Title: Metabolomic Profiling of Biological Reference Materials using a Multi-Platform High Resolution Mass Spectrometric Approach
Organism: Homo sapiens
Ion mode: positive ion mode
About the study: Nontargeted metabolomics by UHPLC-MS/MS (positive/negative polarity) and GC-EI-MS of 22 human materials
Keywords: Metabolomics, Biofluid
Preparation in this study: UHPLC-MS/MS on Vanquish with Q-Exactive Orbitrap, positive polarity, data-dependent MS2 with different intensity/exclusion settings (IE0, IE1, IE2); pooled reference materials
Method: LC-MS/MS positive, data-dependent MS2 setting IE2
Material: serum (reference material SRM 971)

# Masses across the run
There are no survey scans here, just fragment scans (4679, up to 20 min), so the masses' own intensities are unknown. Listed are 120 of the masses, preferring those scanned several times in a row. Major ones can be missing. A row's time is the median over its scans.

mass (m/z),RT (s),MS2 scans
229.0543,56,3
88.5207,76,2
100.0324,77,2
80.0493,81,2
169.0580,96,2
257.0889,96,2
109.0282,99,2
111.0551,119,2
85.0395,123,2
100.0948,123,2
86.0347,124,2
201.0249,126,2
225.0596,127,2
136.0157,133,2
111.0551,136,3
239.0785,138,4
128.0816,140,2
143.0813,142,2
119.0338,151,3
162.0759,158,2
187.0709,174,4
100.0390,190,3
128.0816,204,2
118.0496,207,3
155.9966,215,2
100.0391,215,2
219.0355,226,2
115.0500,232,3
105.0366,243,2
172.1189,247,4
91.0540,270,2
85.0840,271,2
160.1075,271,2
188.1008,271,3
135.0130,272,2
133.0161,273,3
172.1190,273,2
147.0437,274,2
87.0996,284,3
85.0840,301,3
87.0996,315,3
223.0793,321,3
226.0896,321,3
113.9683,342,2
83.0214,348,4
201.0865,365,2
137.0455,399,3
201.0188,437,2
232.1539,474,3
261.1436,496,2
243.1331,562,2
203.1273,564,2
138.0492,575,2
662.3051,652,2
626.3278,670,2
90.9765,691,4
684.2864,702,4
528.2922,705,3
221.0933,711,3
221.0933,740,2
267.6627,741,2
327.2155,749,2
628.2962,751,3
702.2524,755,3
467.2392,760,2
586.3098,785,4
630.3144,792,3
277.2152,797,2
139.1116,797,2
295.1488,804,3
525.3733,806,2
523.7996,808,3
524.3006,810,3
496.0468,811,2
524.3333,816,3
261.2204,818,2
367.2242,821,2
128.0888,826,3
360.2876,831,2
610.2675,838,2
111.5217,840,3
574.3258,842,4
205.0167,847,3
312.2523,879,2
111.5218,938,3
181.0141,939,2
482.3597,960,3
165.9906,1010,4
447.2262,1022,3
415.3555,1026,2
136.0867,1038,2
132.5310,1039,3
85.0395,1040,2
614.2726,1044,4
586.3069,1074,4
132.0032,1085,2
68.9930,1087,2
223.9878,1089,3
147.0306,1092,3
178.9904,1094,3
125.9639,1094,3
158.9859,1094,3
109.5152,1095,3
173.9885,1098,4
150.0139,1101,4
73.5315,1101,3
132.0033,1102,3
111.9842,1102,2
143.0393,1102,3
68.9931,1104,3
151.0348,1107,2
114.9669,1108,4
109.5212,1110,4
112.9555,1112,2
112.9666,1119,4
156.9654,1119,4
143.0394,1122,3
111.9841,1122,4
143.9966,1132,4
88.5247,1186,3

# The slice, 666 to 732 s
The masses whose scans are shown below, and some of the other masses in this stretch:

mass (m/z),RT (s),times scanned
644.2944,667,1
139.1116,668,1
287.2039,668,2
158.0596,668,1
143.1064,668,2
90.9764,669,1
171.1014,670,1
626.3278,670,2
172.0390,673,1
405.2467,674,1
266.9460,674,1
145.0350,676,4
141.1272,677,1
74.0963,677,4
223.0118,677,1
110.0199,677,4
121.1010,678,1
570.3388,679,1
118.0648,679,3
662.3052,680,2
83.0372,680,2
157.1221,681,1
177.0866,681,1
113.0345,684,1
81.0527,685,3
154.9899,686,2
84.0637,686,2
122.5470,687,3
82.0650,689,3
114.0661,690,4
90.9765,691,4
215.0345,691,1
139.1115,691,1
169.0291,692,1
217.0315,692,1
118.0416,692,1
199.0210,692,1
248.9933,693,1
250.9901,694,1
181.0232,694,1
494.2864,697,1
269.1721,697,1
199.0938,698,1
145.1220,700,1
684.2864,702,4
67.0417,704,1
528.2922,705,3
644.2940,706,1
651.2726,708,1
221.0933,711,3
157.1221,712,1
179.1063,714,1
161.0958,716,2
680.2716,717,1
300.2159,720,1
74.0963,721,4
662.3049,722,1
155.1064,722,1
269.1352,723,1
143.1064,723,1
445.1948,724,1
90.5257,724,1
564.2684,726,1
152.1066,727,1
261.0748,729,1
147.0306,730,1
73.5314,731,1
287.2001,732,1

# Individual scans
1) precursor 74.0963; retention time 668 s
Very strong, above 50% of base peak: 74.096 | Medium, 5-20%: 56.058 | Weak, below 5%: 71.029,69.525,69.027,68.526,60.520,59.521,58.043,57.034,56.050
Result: Ion formula probably C4H12N+.

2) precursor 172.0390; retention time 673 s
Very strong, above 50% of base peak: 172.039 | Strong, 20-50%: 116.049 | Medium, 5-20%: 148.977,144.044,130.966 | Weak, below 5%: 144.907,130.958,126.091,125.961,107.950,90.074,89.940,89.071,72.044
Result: Composition C10H6NO2+; not identified further. This ion alone may not settle the call.

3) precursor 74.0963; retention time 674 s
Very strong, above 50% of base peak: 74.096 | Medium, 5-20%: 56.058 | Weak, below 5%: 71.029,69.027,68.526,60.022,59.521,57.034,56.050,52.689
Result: Ion formula probably C4H12N+.

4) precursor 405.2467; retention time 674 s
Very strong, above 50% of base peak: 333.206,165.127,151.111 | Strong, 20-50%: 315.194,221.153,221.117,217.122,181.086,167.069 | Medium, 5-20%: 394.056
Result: Ion formula probably C20H37O8+. (p = 0.51).
Peak formulas, by exact mass:
- 151.111 C10H15O+
- 165.127 C11H17O+
- 167.069 C9H11O3+
- 181.086 C10H13O3+
- 217.122 C14H17O2+
- 221.117 C13H17O3+
- 221.153 C14H21O2+
- 315.194 C20H27O3+
- 333.206 C20H29O4+

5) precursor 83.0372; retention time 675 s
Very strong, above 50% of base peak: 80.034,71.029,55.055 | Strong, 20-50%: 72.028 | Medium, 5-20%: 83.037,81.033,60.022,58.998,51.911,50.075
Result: No confident match or formula.

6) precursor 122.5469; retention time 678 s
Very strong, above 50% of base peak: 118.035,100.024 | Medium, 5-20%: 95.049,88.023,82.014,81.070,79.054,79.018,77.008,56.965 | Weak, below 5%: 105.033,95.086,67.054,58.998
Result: No confident match or formula.

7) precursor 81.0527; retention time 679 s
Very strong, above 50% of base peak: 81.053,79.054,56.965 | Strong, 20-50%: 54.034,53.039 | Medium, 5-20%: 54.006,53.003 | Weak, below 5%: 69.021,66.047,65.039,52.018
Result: No confident match or formula.

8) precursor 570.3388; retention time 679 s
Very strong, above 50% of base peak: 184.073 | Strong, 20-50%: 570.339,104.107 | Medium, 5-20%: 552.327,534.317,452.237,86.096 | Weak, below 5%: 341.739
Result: Tentatively the lipid LPC 18:1;O3 (C26H52NO10P, [M+H]+). (p = 0.95).
Peak formulas, by exact mass:
- 86.096 C5H12N+
- 104.107 C5H14NO+
- 184.073 C5H15NO4P+
- 534.317 C26H49NO8P+ (loss of 2 H2O)
- 552.327 C26H51NO9P+ (loss of H2O)
- 570.339 C26H53NO10P+ (precursor)

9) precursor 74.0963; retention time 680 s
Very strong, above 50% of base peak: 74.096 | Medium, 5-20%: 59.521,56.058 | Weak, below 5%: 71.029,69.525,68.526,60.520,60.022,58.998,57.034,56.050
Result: Ion formula probably C4H12N+.

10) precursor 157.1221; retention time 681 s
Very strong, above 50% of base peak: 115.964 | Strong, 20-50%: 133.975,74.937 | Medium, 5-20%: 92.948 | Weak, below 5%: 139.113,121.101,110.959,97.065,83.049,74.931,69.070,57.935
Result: Ion formula probably C9H17O2+. This ion alone may not settle the call. Much of the strong signal is not assigned to this ion.

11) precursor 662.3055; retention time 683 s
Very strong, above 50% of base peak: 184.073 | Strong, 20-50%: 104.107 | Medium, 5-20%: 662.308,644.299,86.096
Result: Low-mass fragments fit 104.107 C5H14NO+, 86.096 C5H12N+. Commonly read as 104.107 (choline), though other structures fit. Tentative formulas, best first: C39H45NNaO7+ 0.14.

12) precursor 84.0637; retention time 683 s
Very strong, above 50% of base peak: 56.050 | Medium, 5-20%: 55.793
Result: Ion C4H7N2+, likely [M+H]+ of C4H6N2; structure open. What was isolated is the M+1 isotope of that ion. (p = 0.74)

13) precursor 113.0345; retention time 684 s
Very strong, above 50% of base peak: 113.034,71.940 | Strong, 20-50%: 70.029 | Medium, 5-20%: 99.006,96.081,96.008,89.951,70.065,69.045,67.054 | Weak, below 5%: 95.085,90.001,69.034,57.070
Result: Tentatively Uracil, O=c1cc[nH]c(=O)[nH]1 (C4H4N2O2, [M+H]+).

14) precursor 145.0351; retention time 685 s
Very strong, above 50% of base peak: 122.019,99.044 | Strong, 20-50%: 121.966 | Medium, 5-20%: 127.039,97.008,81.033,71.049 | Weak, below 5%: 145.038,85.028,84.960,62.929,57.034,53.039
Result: Low-mass fragments fit 99.044 C5H7O2+, 71.049 C4H7O+.

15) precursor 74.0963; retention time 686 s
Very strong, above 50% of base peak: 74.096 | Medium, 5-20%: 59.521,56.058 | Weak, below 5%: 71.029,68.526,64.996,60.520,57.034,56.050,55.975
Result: Ion formula probably C4H12N+.

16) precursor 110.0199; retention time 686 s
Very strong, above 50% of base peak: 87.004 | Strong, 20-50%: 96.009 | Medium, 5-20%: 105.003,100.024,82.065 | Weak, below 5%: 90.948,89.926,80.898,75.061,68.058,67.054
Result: Reads as inorganic or metal-containing ion. A better scan would help confirm this. (p = 0.90)

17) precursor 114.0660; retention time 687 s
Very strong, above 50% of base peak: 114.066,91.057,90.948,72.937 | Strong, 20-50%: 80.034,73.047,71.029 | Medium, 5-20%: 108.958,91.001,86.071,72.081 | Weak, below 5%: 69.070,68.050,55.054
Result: Ion formula probably C4H8N3O+. This spectrum alone may not be enough to confirm it. Much of the strong signal is not assigned to this ion.

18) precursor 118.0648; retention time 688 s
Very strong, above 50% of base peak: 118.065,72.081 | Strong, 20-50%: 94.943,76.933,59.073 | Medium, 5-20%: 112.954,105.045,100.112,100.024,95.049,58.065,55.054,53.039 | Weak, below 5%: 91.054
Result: Composition C8H8N+; not identified further.

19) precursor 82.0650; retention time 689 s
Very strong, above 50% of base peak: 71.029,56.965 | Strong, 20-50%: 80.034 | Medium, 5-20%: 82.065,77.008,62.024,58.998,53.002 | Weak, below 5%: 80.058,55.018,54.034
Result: Composition C5H8N+; not identified further. This ion alone may not settle the call. Much of the strong signal is not assigned to this ion.

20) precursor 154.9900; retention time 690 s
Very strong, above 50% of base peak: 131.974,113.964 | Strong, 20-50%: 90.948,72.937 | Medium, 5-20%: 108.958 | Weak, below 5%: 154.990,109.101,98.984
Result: Reads as inorganic or metal-containing ion. (p = 0.80)

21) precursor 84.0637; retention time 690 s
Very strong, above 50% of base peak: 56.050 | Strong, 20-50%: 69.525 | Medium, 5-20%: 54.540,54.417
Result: Ion C4H7N2+, likely [M+H]+ of C4H6N2; structure open. What was isolated is the M+1 isotope of that ion. (p = 0.75)

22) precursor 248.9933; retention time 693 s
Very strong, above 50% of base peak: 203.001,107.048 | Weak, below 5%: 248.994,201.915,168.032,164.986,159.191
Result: Tentative formulas, best first: C7H7Cl2N4O2+ 0.74. If right, neutral C7H6Cl2N4O2, [M+H]+.

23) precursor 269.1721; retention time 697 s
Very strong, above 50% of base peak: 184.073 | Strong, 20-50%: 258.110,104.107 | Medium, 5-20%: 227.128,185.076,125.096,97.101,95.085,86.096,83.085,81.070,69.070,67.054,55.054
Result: Low-mass fragments fit 104.107 C5H14NO+, 97.101 C7H13+, 86.096 C5H12N+, 83.085 C6H11+, 69.070 C5H9+, 67.054 C5H7+, 55.054 C4H7+. Commonly read as 104.107 (choline), though other structures fit.

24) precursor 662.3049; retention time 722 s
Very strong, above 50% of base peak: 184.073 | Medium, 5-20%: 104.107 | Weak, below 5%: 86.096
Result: Low-mass fragments fit 104.107 C5H14NO+. Commonly read as 104.107 (choline), though other structures fit. Tentative formulas, best first: C32H50NNaO10P+ 0.45.

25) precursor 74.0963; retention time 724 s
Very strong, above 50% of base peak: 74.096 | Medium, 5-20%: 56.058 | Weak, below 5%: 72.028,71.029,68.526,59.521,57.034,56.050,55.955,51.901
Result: Ion formula probably C4H12N+.

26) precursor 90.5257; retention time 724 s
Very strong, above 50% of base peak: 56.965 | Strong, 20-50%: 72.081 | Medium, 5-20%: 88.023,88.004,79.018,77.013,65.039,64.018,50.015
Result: No annotation.

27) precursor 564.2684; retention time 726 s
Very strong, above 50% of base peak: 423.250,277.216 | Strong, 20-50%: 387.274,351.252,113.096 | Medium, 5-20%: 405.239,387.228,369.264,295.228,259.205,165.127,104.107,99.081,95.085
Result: Precursor loses C2H8NO4P to 423.250. Low-mass fragments fit 165.127 C11H17O+, 113.096 C7H13O+, 104.107 C5H14NO+, 99.081 C6H11O+, 95.085 C7H11+.

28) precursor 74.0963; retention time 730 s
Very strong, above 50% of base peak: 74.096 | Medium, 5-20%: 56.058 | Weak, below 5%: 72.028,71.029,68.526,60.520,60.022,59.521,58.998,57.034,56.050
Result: Ion formula probably C4H12N+.

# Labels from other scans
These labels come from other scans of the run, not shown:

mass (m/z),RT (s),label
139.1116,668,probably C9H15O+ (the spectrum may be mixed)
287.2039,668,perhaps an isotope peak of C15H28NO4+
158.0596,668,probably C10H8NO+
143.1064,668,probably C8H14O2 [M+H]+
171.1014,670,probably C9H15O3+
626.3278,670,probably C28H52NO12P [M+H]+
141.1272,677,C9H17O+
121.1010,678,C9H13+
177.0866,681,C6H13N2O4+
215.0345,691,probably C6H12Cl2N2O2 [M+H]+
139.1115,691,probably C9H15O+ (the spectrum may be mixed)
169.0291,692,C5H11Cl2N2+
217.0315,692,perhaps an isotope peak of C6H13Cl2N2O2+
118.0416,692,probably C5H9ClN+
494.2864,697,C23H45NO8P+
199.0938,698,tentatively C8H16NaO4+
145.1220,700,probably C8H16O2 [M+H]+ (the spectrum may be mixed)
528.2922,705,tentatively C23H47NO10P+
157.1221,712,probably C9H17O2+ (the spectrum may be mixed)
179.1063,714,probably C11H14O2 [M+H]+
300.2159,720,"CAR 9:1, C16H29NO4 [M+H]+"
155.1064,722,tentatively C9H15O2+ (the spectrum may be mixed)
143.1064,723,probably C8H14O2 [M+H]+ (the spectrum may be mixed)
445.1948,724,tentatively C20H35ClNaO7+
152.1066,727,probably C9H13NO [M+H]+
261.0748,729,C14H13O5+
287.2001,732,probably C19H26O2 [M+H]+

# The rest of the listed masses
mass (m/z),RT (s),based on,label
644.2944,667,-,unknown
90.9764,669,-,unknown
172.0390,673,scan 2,probably C10H6NO2+
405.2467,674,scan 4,tentatively C20H37O8+
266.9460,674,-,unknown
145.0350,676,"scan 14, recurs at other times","unknown (perhaps background, or a peak's tail)"
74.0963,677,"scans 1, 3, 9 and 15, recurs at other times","tentatively C4H12N+ (perhaps background, or a peak's tail)"
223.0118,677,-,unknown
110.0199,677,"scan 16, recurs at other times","probably an inorganic or metal-containing ion (perhaps background, or a peak's tail)"
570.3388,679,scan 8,"tentatively LPC 18:1;O3, C26H52NO10P [M+H]+"
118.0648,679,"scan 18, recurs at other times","probably C8H8N+ (perhaps background, or a peak's tail)"
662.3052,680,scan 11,unknown
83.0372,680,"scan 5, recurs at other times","unknown (perhaps background, or a peak's tail)"
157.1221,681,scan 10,tentatively C9H17O2+ (the spectrum may be mixed)
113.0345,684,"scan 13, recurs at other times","tentatively Uracil, C4H4N2O2 [M+H]+ (perhaps background, or a peak's tail)"
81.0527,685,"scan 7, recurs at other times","unknown (perhaps background, or a peak's tail)"
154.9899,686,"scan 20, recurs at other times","probably an inorganic or metal-containing ion (perhaps background, or a peak's tail)"
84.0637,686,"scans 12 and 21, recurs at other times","perhaps an isotope peak of C4H7N2+ (perhaps background, or a peak's tail)"
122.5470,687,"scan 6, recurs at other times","unknown (perhaps background, or a peak's tail)"
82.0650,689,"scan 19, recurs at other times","probably C5H8N+ (the spectrum may be mixed) (perhaps background, or a peak's tail)"
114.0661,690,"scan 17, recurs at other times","tentatively C4H8N3O+ (the spectrum may be mixed) (perhaps background, or a peak's tail)"
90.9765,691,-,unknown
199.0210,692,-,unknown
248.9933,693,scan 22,unknown
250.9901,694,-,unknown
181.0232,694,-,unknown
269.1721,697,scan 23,unknown
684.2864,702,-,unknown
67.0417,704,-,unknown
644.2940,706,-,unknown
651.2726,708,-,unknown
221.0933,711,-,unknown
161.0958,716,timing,probably [M+H-H2O]+ of the molecule that gives 179.1063 (C11H14O2)
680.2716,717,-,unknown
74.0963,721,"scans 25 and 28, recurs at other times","tentatively C4H12N+ (perhaps background, or a peak's tail)"
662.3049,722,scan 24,unknown
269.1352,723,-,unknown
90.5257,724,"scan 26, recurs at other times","unknown (perhaps background, or a peak's tail)"
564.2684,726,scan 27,unknown
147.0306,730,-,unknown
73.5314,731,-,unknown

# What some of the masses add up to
- At 714 s, 2 masses probably come from one molecule, C11H14O2: 179.1063 [M+H]+ and 161.0958 [M+H-H2O]+.